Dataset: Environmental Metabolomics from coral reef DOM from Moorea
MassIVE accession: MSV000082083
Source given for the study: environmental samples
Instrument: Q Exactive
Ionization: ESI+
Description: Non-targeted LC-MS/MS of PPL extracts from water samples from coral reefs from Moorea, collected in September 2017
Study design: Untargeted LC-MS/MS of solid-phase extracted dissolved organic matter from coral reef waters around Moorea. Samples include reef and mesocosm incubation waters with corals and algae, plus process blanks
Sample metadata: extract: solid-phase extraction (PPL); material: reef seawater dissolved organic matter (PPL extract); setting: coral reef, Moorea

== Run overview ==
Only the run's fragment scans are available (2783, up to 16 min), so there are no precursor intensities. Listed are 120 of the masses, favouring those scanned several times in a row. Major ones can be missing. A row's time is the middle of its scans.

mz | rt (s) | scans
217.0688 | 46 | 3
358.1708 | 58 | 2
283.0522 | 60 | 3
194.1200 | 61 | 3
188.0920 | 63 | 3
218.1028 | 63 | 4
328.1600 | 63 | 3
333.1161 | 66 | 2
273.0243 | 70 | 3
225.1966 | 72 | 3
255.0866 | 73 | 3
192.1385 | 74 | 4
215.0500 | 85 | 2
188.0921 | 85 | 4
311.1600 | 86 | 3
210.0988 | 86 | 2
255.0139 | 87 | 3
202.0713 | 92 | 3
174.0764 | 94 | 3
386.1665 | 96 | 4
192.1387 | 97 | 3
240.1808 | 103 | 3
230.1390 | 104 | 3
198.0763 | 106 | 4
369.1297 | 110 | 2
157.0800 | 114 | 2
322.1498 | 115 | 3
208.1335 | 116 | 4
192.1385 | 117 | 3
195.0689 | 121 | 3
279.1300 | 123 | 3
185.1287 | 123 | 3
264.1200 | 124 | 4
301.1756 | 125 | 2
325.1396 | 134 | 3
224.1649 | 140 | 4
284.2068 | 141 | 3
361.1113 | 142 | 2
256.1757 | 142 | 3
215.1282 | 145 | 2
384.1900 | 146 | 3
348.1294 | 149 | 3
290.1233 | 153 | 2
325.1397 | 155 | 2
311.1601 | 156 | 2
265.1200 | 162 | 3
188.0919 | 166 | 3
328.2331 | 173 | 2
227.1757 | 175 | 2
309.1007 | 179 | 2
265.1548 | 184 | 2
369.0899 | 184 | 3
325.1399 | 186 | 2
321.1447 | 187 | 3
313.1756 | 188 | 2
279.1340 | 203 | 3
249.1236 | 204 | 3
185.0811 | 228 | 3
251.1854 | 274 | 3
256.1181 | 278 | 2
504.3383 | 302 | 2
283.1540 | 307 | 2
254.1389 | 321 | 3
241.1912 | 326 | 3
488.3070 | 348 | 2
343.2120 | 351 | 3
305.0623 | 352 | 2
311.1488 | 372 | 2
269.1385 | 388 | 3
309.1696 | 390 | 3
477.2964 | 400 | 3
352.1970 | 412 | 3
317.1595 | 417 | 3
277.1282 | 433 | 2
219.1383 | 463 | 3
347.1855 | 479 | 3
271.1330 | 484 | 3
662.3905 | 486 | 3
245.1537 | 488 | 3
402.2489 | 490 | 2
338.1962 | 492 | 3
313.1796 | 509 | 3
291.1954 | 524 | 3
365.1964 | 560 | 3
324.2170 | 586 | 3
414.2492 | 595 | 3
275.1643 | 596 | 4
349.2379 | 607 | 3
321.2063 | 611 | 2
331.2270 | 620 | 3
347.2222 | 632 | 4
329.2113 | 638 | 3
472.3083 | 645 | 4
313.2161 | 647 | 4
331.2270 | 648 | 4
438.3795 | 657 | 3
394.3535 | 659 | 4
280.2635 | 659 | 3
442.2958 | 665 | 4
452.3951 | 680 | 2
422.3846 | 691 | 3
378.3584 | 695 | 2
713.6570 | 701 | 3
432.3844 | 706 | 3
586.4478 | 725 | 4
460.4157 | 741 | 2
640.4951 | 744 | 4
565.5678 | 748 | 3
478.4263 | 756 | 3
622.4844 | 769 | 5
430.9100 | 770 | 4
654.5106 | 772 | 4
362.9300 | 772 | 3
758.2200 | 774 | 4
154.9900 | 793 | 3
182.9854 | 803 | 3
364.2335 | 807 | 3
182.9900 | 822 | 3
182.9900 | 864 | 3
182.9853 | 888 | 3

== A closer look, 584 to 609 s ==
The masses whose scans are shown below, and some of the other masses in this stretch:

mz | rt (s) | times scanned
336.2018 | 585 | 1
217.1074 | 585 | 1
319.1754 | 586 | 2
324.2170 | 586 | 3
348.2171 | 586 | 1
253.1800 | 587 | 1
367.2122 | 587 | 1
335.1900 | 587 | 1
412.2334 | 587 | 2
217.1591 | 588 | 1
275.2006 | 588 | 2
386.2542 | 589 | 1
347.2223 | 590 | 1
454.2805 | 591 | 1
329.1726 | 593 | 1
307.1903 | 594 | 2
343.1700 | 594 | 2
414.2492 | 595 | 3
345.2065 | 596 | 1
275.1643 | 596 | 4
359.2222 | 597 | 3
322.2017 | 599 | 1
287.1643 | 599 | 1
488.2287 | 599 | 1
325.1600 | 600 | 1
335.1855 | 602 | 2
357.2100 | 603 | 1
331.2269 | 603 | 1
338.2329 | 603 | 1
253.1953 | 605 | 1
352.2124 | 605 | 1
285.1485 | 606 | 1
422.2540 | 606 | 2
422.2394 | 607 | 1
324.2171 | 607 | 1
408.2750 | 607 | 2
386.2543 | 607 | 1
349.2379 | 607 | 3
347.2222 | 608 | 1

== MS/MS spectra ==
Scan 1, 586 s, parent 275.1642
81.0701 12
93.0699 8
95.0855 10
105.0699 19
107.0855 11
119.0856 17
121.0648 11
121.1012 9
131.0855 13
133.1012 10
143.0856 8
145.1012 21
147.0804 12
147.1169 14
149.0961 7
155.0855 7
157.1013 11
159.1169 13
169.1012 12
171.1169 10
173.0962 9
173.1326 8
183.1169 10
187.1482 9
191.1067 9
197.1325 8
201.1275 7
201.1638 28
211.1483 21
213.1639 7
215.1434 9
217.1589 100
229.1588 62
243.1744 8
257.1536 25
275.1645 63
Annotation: Composition C17H23O3+; not identified further. (p = 1.00).
Peaks:
- 275.1645: C17H23O3+ (precursor)
- 257.1536: C17H21O2+ (H2O lost)
- 229.1588: C16H21O+ (CH2O2 lost)
- 217.1589: C15H21O+ (C2H2O2 lost)
- 215.1434: C15H19O+ (C2H4O2 lost)
- 213.1639: C16H21+ (CH2O3 lost)
- 211.1483: C16H19+ (CH2O2 + H2O lost)
- 201.1638: C15H21+ (C2H2O3 lost)
- 201.1275: C14H17O+ (C3H6O2 lost)
- 197.1325: C15H17+ (C2H6O3 lost)
- 191.1067: C12H15O2+ (C5H8O lost)
- 187.1482: C14H19+ (C3H4O3 lost)
- 183.1169: C14H15+ (C3H8O3 lost)
- 173.1326: C13H17+
- 173.0962: C12H13O+
- 171.1169: C13H15+
- 169.1012: C13H13+
- 159.1169: C12H15+
- 157.1013: C12H13+
- 155.0855: C12H11+
- 149.0961: C10H13O+
- 147.1169: C11H15+
- 147.0804: C10H11O+
- 143.0856: C11H11+
- 133.1012: C10H13+
- 121.1012: C9H13+
- 121.0648: C8H9O+
- 119.0856: C9H11+
- 107.0855: C8H11+
- 105.0699: C8H9+
- 95.0855: C7H11+
- 93.0699: C7H9+
- 81.0701: C6H9+

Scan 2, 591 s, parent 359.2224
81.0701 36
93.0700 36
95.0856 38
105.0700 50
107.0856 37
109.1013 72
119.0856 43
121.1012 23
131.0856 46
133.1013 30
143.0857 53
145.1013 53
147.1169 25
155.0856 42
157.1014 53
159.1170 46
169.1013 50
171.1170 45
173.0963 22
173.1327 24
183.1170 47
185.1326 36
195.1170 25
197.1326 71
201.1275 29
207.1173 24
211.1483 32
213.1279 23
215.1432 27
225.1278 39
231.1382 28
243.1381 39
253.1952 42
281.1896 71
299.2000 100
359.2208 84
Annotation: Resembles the [M+H-H2O]+ spectrum of 7-hydroxy-1,4a-dimethyl-9-oxo-7-propan-2-yl-2,3,4,4b,5,6,10,10a-octahydrophenanthrene-1-carboxylic acid (CC(C)C1(O)C=C2C(=O)CC3C(C)(C(=O)O)CCCC3(C)C2CC1, m/z 317.2111); the precursor differs by +C2H2O. (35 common, 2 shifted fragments) Ion formula C22H31O4+. The link is tentative.
Peaks:
- 359.2208: C22H31O4+ (precursor)
- 299.2000: C20H27O2+ (C2H4O2 lost)
- 253.1952: C19H25+
- 243.1381: C16H19O2+
- 231.1382: C15H19O2+
- 225.1278: C16H17O+
- 215.1432: C15H19O+
- 213.1279: C15H17O+
- 211.1483: C16H19+
- 201.1275: C14H17O+
- 197.1326: C15H17+
- 195.1170: C15H15+
- 185.1326: C14H17+
- 183.1170: C14H15+
- 173.1327: C13H17+
- 173.0963: C12H13O+
- 171.1170: C13H15+
- 169.1013: C13H13+
- 159.1170: C12H15+
- 157.1014: C12H13+
- 155.0856: C12H11+
- 147.1169: C11H15+
- 143.0857: C11H11+
- 133.1013: C10H13+
- 121.1012: C9H13+
- 119.0856: C9H11+
- 109.1013: C8H13+
- 107.0856: C8H11+
- 105.0700: C8H9+
- 95.0856: C7H11+
- 93.0700: C7H9+
- 81.0701: C6H9+

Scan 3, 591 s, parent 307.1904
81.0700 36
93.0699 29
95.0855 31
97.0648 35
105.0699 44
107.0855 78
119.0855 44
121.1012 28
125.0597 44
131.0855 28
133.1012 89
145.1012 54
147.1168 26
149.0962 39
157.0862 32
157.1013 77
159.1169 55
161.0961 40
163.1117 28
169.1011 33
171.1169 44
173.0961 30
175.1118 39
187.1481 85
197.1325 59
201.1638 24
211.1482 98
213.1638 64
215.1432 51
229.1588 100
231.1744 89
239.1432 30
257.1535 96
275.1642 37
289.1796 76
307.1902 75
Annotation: Composition C18H27O4+; not identified further. (p = 0.94).
Peaks:
- 307.1902: C18H27O4+ (precursor)
- 289.1796: C18H25O3+ (H2O lost)
- 275.1642: C17H23O3+ (CH4O lost)
- 257.1535: C17H21O2+
- 239.1432: C17H19O+
- 231.1744: C16H23O+ (C2H4O3 lost)
- 229.1588: C16H21O+ (C2H6O3 lost)
- 215.1432: C15H19O+ (C3H8O3 lost)
- 213.1638: C16H21+ (C2H6O4 lost)
- 211.1482: C16H19+
- 201.1638: C15H21+
- 197.1325: C15H17+
- 187.1481: C14H19+
- 175.1118: C12H15O+
- 173.0961: C12H13O+
- 171.1169: C13H15+
- 163.1117: C11H15O+
- 161.0961: C11H13O+
- 159.1169: C12H15+
- 157.1013: C12H13+
- 157.0862: C8H13O3+
- 149.0962: C10H13O+
- 147.1168: C11H15+
- 133.1012: C10H13+
- 125.0597: C7H9O2+
- 121.1012: C9H13+
- 119.0855: C9H11+
- 107.0855: C8H11+
- 105.0699: C8H9+
- 97.0648: C6H9O+
- 95.0855: C7H11+
- 93.0699: C7H9+
- 81.0700: C6H9+

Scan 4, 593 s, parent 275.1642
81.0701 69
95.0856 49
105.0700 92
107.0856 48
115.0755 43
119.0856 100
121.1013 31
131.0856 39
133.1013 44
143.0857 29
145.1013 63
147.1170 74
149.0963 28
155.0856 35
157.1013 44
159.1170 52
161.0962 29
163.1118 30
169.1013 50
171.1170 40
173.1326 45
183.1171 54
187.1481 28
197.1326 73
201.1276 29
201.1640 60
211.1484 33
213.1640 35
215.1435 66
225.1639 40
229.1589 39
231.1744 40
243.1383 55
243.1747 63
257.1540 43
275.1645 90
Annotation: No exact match. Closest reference: 7-hydroxy-1,4a-dimethyl-9-oxo-7-propan-2-yl-2,3,4,4b,5,6,10,10a-octahydrophenanthrene-1-carboxylic acid, CC(C)C1(O)C=C2C(=O)CC3C(C)(C(=O)O)CCCC3(C)C2CC1 ([M+H-H2O]+ 317.2111), shifted by -42.0470 (-C3H6). 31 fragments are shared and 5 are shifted. That gives C17H23O3+. The scaffold is a hypothesis.
Peaks:
- 275.1645: C17H23O3+ (precursor)
- 257.1540: C17H21O2+ (H2O lost)
- 229.1589: C16H21O+ (CH2O2 lost)
- 215.1435: C15H19O+ (C2H4O2 lost)
- 211.1484: C16H19+ (CH2O2 + H2O lost)
- 201.1640: C15H21+ (C2H2O3 lost)
- 201.1276: C14H17O+ (C3H6O2 lost)
- 197.1326: C15H17+ (C2H6O3 lost)
- 187.1481: C14H19+ (C3H4O3 lost)
- 183.1171: C14H15+ (C3H8O3 lost)
- 173.1326: C13H17+
- 171.1170: C13H15+
- 169.1013: C13H13+
- 163.1118: C11H15O+
- 161.0962: C11H13O+
- 159.1170: C12H15+
- 157.1013: C12H13+
- 155.0856: C12H11+
- 149.0963: C10H13O+
- 147.1170: C11H15+
- 143.0857: C11H11+
- 133.1013: C10H13+
- 121.1013: C9H13+
- 119.0856: C9H11+
- 107.0856: C8H11+
- 105.0700: C8H9+
- 95.0856: C7H11+
- 81.0701: C6H9+

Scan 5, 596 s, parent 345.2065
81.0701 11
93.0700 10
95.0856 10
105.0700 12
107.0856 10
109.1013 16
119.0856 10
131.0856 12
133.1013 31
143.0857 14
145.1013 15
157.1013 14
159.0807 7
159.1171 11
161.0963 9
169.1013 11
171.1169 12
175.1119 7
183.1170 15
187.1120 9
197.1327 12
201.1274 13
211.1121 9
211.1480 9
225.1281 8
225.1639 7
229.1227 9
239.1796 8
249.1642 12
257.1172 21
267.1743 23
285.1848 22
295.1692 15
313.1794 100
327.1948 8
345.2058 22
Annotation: Composition C21H29O4+; not identified further. (p = 1.00).
Peaks:
- 345.2058: C21H29O4+ (precursor)
- 313.1794: C20H25O3+ (CH4O lost)
- 295.1692: C20H23O2+
- 285.1848: C19H25O2+ (C2H4O2 lost)
- 267.1743: C19H23O+ (C2H6O3 lost)
- 257.1172: C16H17O3+ (C5H12O lost)
- 249.1642: C19H21+
- 239.1796: C18H23+
- 229.1227: C15H17O2+
- 225.1639: C17H21+
- 225.1281: C16H17O+
- 211.1480: C16H19+
- 211.1121: C15H15O+
- 201.1274: C14H17O+
- 197.1327: C15H17+
- 187.1120: C13H15O+
- 183.1170: C14H15+
- 175.1119: C12H15O+
- 171.1169: C13H15+
- 169.1013: C13H13+
- 161.0963: C11H13O+
- 159.1171: C12H15+
- 159.0807: C11H11O+
- 157.1013: C12H13+
- 143.0857: C11H11+
- 133.1013: C10H13+
- 119.0856: C9H11+
- 109.1013: C8H13+
- 107.0856: C8H11+
- 105.0700: C8H9+
- 95.0856: C7H11+
- 93.0700: C7H9+
- 81.0701: C6H9+

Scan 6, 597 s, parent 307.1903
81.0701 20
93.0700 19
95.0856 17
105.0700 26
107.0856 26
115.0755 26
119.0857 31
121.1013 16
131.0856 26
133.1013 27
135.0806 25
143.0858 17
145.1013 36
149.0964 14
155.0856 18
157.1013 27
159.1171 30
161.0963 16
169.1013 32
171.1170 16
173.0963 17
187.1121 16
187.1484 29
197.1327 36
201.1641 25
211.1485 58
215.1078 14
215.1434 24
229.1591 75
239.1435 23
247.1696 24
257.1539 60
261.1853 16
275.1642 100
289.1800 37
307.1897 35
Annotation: Composition C18H27O4+; not identified further. (p = 0.99).
Peaks:
- 307.1897: C18H27O4+ (precursor)
- 289.1800: C18H25O3+ (H2O lost)
- 275.1642: C17H23O3+ (CH4O lost)
- 261.1853: C17H25O2+ (CH2O2 lost)
- 257.1539: C17H21O2+
- 247.1696: C16H23O2+ (C2H4O2 lost)
- 239.1435: C17H19O+
- 229.1591: C16H21O+ (C2H6O3 lost)
- 215.1434: C15H19O+ (C3H8O3 lost)
- 211.1485: C16H19+
- 201.1641: C15H21+
- 197.1327: C15H17+
- 187.1484: C14H19+
- 187.1121: C13H15O+
- 173.0963: C12H13O+
- 171.1170: C13H15+
- 161.0963: C11H13O+
- 159.1171: C12H15+
- 157.1013: C12H13+
- 155.0856: C12H11+
- 149.0964: C10H13O+
- 143.0858: C11H11+
- 135.0806: C9H11O+
- 133.1013: C10H13+
- 121.1013: C9H13+
- 119.0857: C9H11+
- 115.0755: C6H11O2+
- 107.0856: C8H11+
- 105.0700: C8H9+
- 95.0856: C7H11+
- 93.0700: C7H9+
- 81.0701: C6H9+

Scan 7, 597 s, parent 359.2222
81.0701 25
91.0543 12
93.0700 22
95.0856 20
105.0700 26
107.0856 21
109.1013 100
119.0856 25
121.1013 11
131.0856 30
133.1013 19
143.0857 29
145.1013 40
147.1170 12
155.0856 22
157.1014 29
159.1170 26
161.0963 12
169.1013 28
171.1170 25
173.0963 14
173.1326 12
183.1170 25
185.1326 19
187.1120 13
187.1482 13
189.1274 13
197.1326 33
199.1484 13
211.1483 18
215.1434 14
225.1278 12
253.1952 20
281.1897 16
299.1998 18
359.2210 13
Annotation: Composition C22H31O4+; not identified further. (p = 1.00).
Peaks:
- 359.2210: C22H31O4+ (precursor)
- 281.1897: C20H25O+ (C2H6O3 lost)
- 253.1952: C19H25+
- 225.1278: C16H17O+
- 215.1434: C15H19O+
- 211.1483: C16H19+
- 199.1484: C15H19+
- 197.1326: C15H17+
- 189.1274: C13H17O+
- 187.1482: C14H19+
- 187.1120: C13H15O+
- 185.1326: C14H17+
- 183.1170: C14H15+
- 173.1326: C13H17+
- 173.0963: C12H13O+
- 171.1170: C13H15+
- 169.1013: C13H13+
- 161.0963: C11H13O+
- 159.1170: C12H15+
- 157.1014: C12H13+
- 155.0856: C12H11+
- 147.1170: C11H15+
- 143.0857: C11H11+
- 133.1013: C10H13+
- 121.1013: C9H13+
- 119.0856: C9H11+
- 109.1013: C8H13+
- 107.0856: C8H11+
- 105.0700: C8H9+
- 95.0856: C7H11+
- 93.0700: C7H9+
- 91.0543: C7H7+
- 81.0701: C6H9+

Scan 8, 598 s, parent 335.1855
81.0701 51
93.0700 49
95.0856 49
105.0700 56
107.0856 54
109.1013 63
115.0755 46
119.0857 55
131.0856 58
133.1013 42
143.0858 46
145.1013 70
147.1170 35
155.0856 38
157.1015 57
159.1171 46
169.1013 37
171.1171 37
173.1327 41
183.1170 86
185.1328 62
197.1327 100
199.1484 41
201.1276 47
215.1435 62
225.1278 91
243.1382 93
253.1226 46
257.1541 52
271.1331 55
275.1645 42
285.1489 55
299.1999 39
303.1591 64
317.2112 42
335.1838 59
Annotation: Composition C19H27O5+; not identified further. (p = 1.00).
Peaks:
- 335.1838: C19H27O5+ (precursor)
- 303.1591: C18H23O4+ (CH4O lost)
- 285.1489: C18H21O3+
- 275.1645: C17H23O3+ (C2H4O2 lost)
- 271.1331: C17H19O3+
- 257.1541: C17H21O2+ (C2H6O3 lost)
- 253.1226: C17H17O2+
- 243.1382: C16H19O2+ (C3H8O3 lost)
- 225.1278: C16H17O+
- 215.1435: C15H19O+
- 201.1276: C14H17O+
- 199.1484: C15H19+
- 197.1327: C15H17+
- 185.1328: C14H17+
- 183.1170: C14H15+
- 173.1327: C13H17+
- 171.1171: C13H15+
- 169.1013: C13H13+
- 159.1171: C12H15+
- 157.1015: C12H13+
- 155.0856: C12H11+
- 147.1170: C11H15+
- 143.0858: C11H11+
- 133.1013: C10H13+
- 119.0857: C9H11+
- 115.0755: C6H11O2+
- 109.1013: C8H13+
- 107.0856: C8H11+
- 105.0700: C8H9+
- 95.0856: C7H11+
- 93.0700: C7H9+
- 81.0701: C6H9+

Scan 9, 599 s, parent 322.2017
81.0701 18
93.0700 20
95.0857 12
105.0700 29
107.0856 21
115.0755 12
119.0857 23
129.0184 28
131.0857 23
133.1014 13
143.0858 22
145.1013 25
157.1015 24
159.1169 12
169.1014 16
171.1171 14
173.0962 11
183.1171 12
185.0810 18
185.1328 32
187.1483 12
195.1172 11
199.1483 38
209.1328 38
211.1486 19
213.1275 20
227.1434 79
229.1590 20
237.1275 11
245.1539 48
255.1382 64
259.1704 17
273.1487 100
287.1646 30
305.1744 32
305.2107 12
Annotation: Composition C18H28NO4+; not identified further. (p = 1.00).
Peaks:
- 305.1744: C18H25O4+ (NH3 lost)
- 287.1646: C18H23O3+ (H2O + NH3 lost)
- 273.1487: C17H21O3+
- 259.1704: C17H23O2+ (CH5NO2 lost)
- 255.1382: C17H19O2+
- 245.1539: C16H21O2+ (C2H7NO2 lost)
- 237.1275: C17H17O+
- 229.1590: C16H21O+ (C2H7NO3 lost)
- 227.1434: C16H19O+
- 213.1275: C15H17O+
- 211.1486: C16H19+
- 209.1328: C16H17+
- 199.1483: C15H19+
- 195.1172: C15H15+
- 187.1483: C14H19+
- 185.1328: C14H17+
- 185.0810: C9H13O4+
- 173.0962: C12H13O+
- 171.1171: C13H15+
- 169.1014: C13H13+
- 159.1169: C12H15+
- 157.1015: C12H13+
- 143.0858: C11H11+
- 133.1014: C10H13+
- 129.0184: C5H5O4+
- 119.0857: C9H11+
- 115.0755: C6H11O2+
- 107.0856: C8H11+
- 105.0700: C8H9+
- 95.0857: C7H11+
- 93.0700: C7H9+
- 81.0701: C6H9+

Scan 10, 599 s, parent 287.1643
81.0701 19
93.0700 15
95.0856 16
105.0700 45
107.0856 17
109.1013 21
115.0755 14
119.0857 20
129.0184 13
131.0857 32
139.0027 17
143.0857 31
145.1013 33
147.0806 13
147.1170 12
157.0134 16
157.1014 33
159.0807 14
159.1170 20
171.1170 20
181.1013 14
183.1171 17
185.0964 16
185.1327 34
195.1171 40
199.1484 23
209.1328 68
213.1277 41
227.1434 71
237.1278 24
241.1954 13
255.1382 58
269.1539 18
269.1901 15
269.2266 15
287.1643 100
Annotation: Composition C18H23O3+; not identified further. (p = 1.00).
Peaks:
- 287.1643: C18H23O3+ (precursor)
- 269.1539: C18H21O2+ (H2O lost)
- 255.1382: C17H19O2+ (CH4O lost)
- 237.1278: C17H17O+
- 227.1434: C16H19O+ (C2H4O2 lost)
- 213.1277: C15H17O+ (C3H6O2 lost)
- 209.1328: C16H17+ (C2H6O3 lost)
- 199.1484: C15H19+ (C3H4O3 lost)
- 195.1171: C15H15+ (C3H8O3 lost)
- 185.1327: C14H17+
- 185.0964: C13H13O+
- 183.1171: C14H15+
- 181.1013: C14H13+
- 171.1170: C13H15+
- 159.1170: C12H15+
- 159.0807: C11H11O+
- 157.1014: C12H13+
- 147.1170: C11H15+
- 147.0806: C10H11O+
- 143.0857: C11H11+
- 119.0857: C9H11+
- 115.0755: C6H11O2+
- 109.1013: C8H13+
- 107.0856: C8H11+
- 105.0700: C8H9+
- 95.0856: C7H11+
- 93.0700: C7H9+
- 81.0701: C6H9+

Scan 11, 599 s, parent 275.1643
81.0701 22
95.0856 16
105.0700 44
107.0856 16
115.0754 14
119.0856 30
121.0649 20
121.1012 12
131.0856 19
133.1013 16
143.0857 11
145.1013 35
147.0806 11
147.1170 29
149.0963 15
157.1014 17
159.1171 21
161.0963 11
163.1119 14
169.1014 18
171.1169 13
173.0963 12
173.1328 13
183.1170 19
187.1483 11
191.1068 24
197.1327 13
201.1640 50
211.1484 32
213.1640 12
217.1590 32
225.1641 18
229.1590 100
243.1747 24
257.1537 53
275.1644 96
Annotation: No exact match. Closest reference: parthenolide, C=C1C(=O)OC2C1CCC(C)=CCCC1(C)OC21 ([M+H]+ 249.1485), shifted by +26.0157 (+C2H2). 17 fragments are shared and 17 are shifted. Likely C17H22O3, observed as [M+H]+. Treat the relationship as a lead only.
Peaks:
- 275.1644: C17H23O3+ (precursor)
- 257.1537: C17H21O2+ (H2O lost)
- 229.1590: C16H21O+ (CH2O2 lost)
- 213.1640: C16H21+ (CH2O3 lost)
- 211.1484: C16H19+ (CH2O2 + H2O lost)
- 201.1640: C15H21+ (C2H2O3 lost)
- 197.1327: C15H17+ (C2H6O3 lost)
- 191.1068: C12H15O2+ (C5H8O lost)
- 187.1483: C14H19+ (C3H4O3 lost)
- 183.1170: C14H15+ (C3H8O3 lost)
- 173.1328: C13H17+
- 173.0963: C12H13O+
- 171.1169: C13H15+
- 169.1014: C13H13+
- 161.0963: C11H13O+
- 159.1171: C12H15+
- 157.1014: C12H13+
- 149.0963: C10H13O+
- 147.1170: C11H15+
- 147.0806: C10H11O+
- 143.0857: C11H11+
- 133.1013: C10H13+
- 121.1012: C9H13+
- 121.0649: C8H9O+
- 119.0856: C9H11+
- 107.0856: C8H11+
- 105.0700: C8H9+
- 95.0856: C7H11+
- 81.0701: C6H9+

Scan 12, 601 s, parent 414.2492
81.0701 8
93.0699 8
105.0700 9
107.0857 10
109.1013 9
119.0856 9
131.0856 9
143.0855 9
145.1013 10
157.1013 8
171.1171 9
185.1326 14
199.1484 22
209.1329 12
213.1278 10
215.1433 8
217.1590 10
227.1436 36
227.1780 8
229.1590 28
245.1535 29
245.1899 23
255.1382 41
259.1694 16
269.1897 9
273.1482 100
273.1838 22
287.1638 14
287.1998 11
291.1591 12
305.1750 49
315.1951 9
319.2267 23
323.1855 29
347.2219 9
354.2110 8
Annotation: Ion C21H36NO7+, likely [M+NH4]+ of C21H32O7; structure open.

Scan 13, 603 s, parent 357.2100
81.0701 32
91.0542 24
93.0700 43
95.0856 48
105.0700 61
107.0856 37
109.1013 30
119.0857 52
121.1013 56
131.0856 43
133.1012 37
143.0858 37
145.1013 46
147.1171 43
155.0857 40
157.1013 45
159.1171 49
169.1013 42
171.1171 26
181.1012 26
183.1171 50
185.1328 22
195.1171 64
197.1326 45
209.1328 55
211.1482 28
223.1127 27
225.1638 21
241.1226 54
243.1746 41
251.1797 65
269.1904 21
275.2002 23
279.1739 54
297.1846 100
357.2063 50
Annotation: Small ions: 171.1171 C13H15+, 169.1013 C13H13+, 159.1171 C12H15+, 157.1013 C12H13+, 155.0857 C12H11+, 147.1171 C11H15+, 143.0858 C11H11+, 133.1012 C10H13+, 121.1013 C9H13+, 119.0857 C9H11+, 109.1013 C8H13+, 107.0856 C8H11+, 105.0700 C8H9+, 95.0856 C7H11+, 93.0700 C7H9+, 91.0542 C7H7+, 81.0701 C6H9+. Possible markers: 91.0542 (benzyl or tropylium). No formula scored well. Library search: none.

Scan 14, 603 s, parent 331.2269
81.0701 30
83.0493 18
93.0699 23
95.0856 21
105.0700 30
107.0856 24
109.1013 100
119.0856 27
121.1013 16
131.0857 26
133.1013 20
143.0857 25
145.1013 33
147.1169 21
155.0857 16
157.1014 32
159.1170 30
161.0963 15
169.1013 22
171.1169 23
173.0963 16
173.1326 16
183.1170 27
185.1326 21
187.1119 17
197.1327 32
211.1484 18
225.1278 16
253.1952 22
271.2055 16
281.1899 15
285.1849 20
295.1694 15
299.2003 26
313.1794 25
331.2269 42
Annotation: Composition C21H31O3+; not identified further. (p = 1.00).
Peaks:
- 331.2269: C21H31O3+ (precursor)
- 299.2003: C20H27O2+ (CH4O lost)
- 285.1849: C19H25O2+ (C2H6O lost)
- 281.1899: C20H25O+
- 271.2055: C19H27O+ (C2H4O2 lost)
- 253.1952: C19H25+ (C2H6O3 lost)
- 211.1484: C16H19+
- 197.1327: C15H17+
- 187.1119: C13H15O+
- 185.1326: C14H17+
- 183.1170: C14H15+
- 173.1326: C13H17+
- 173.0963: C12H13O+
- 171.1169: C13H15+
- 169.1013: C13H13+
- 161.0963: C11H13O+
- 159.1170: C12H15+
- 157.1014: C12H13+
- 155.0857: C12H11+
- 147.1169: C11H15+
- 143.0857: C11H11+
- 133.1013: C10H13+
- 121.1013: C9H13+
- 119.0856: C9H11+
- 109.1013: C8H13+
- 107.0856: C8H11+
- 105.0700: C8H9+
- 95.0856: C7H11+
- 93.0699: C7H9+
- 83.0493: C5H7O+
- 81.0701: C6H9+

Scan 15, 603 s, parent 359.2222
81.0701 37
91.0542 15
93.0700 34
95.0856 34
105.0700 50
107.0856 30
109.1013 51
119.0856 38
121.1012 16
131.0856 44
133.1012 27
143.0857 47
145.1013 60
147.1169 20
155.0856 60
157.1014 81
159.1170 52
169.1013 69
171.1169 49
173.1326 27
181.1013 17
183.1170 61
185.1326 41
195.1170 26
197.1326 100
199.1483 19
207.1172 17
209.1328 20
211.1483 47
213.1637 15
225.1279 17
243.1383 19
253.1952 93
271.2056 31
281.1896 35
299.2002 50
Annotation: Composition C22H31O4+; not identified further. (p = 1.00).
Peaks:
- 299.2002: C20H27O2+ (C2H4O2 lost)
- 281.1896: C20H25O+ (C2H6O3 lost)
- 271.2056: C19H27O+ (C3H4O3 lost)
- 253.1952: C19H25+
- 243.1383: C16H19O2+
- 225.1279: C16H17O+
- 213.1637: C16H21+
- 211.1483: C16H19+
- 209.1328: C16H17+
- 199.1483: C15H19+
- 197.1326: C15H17+
- 195.1170: C15H15+
- 185.1326: C14H17+
- 183.1170: C14H15+
- 181.1013: C14H13+
- 173.1326: C13H17+
- 171.1169: C13H15+
- 169.1013: C13H13+
- 159.1170: C12H15+
- 157.1014: C12H13+
- 155.0856: C12H11+
- 147.1169: C11H15+
- 143.0857: C11H11+
- 133.1012: C10H13+
- 121.1012: C9H13+
- 119.0856: C9H11+
- 109.1013: C8H13+
- 107.0856: C8H11+
- 105.0700: C8H9+
- 95.0856: C7H11+
- 93.0700: C7H9+
- 91.0542: C7H7+
- 81.0701: C6H9+

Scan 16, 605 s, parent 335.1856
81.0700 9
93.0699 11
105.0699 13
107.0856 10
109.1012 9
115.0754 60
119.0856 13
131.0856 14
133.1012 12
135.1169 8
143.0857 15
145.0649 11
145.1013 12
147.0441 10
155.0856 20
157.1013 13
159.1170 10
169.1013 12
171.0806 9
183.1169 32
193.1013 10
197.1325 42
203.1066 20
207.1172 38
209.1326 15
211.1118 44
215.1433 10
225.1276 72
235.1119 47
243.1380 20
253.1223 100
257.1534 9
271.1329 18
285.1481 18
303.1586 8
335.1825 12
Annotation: Composition C19H27O5+; not identified further. (p = 1.00).
Peaks:
- 335.1825: C19H27O5+ (precursor)
- 303.1586: C18H23O4+ (CH4O lost)
- 285.1481: C18H21O3+
- 271.1329: C17H19O3+
- 257.1534: C17H21O2+ (C2H6O3 lost)
- 253.1223: C17H17O2+
- 243.1380: C16H19O2+ (C3H8O3 lost)
- 235.1119: C17H15O+
- 225.1276: C16H17O+
- 215.1433: C15H19O+
- 209.1326: C16H17+
- 207.1172: C16H15+
- 203.1066: C13H15O2+
- 197.1325: C15H17+
- 183.1169: C14H15+
- 171.0806: C12H11O+
- 169.1013: C13H13+
- 159.1170: C12H15+
- 157.1013: C12H13+
- 155.0856: C12H11+
- 147.0441: C9H7O2+
- 145.0649: C10H9O+
- 143.0857: C11H11+
- 135.1169: C10H15+
- 133.1012: C10H13+
- 119.0856: C9H11+
- 115.0754: C6H11O2+
- 109.1012: C8H13+
- 107.0856: C8H11+
- 105.0699: C8H9+
- 93.0699: C7H9+
- 81.0700: C6H9+

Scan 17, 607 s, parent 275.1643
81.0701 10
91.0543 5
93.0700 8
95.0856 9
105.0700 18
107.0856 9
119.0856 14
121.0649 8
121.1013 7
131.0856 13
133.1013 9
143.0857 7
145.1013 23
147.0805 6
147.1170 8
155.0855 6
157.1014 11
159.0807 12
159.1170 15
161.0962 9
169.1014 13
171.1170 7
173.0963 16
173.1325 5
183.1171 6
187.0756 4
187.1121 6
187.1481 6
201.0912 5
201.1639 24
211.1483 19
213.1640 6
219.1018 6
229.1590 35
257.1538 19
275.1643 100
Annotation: Composition C17H23O3+; not identified further. (p = 1.00).
Peaks:
- 275.1643: C17H23O3+ (precursor)
- 257.1538: C17H21O2+ (H2O lost)
- 229.1590: C16H21O+ (CH2O2 lost)
- 219.1018: C13H15O3+ (C4H8 lost)
- 213.1640: C16H21+ (CH2O3 lost)
- 211.1483: C16H19+ (CH2O2 + H2O lost)
- 201.1639: C15H21+ (C2H2O3 lost)
- 201.0912: C13H13O2+ (C4H10O lost)
- 187.1481: C14H19+ (C3H4O3 lost)
- 187.1121: C13H15O+ (C4H8O2 lost)
- 187.0756: C12H11O2+ (C5H12O lost)
- 183.1171: C14H15+ (C3H8O3 lost)
- 173.1325: C13H17+
- 173.0963: C12H13O+
- 171.1170: C13H15+
- 169.1014: C13H13+
- 161.0962: C11H13O+
- 159.1170: C12H15+
- 159.0807: C11H11O+
- 157.1014: C12H13+
- 155.0855: C12H11+
- 147.1170: C11H15+
- 147.0805: C10H11O+
- 143.0857: C11H11+
- 133.1013: C10H13+
- 121.1013: C9H13+
- 121.0649: C8H9O+
- 119.0856: C9H11+
- 107.0856: C8H11+
- 105.0700: C8H9+
- 95.0856: C7H11+
- 93.0700: C7H9+
- 91.0543: C7H7+
- 81.0701: C6H9+

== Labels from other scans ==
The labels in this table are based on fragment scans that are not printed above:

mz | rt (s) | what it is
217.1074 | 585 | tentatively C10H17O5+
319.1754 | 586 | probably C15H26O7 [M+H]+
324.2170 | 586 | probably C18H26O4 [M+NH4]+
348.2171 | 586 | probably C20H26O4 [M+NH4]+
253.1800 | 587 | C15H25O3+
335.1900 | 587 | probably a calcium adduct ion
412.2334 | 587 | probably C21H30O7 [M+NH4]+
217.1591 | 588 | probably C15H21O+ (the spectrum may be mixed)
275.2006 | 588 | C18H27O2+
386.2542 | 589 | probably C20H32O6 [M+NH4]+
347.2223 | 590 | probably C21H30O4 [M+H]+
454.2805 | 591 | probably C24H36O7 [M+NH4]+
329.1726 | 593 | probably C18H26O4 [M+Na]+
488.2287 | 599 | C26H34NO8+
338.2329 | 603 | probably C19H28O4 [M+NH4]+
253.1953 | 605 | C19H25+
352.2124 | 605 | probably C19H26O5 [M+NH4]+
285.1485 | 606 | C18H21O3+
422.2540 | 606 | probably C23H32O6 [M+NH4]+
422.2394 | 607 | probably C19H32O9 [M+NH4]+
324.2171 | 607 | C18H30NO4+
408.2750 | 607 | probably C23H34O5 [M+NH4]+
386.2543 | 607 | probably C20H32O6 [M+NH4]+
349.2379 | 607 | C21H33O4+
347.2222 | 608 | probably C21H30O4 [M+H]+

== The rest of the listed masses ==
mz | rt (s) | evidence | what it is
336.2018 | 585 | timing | probably [M+NH4]+ of the molecule that gives 319.1754 (C15H26O7)
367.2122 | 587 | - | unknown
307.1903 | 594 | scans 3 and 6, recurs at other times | C18H27O4+ (perhaps background, or a peak's tail)
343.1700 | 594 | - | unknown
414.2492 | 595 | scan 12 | probably C21H32O7 [M+NH4]+
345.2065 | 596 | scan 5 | C21H29O4+
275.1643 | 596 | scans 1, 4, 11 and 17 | probably C17H22O3 [M+H]+
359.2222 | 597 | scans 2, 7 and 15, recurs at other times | C22H31O4+ (perhaps background, or a peak's tail)
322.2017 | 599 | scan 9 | C18H28NO4+
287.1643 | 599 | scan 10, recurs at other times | C18H23O3+ (perhaps background, or a peak's tail)
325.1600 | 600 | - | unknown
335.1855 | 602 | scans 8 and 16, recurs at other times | C19H27O5+ (perhaps background, or a peak's tail)
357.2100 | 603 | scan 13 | unknown
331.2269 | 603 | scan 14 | C21H31O3+

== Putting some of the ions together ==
- At 586 s, 2 masses probably come from one molecule, C15H26O7: 319.1754 [M+H]+ and 336.2018 [M+NH4]+.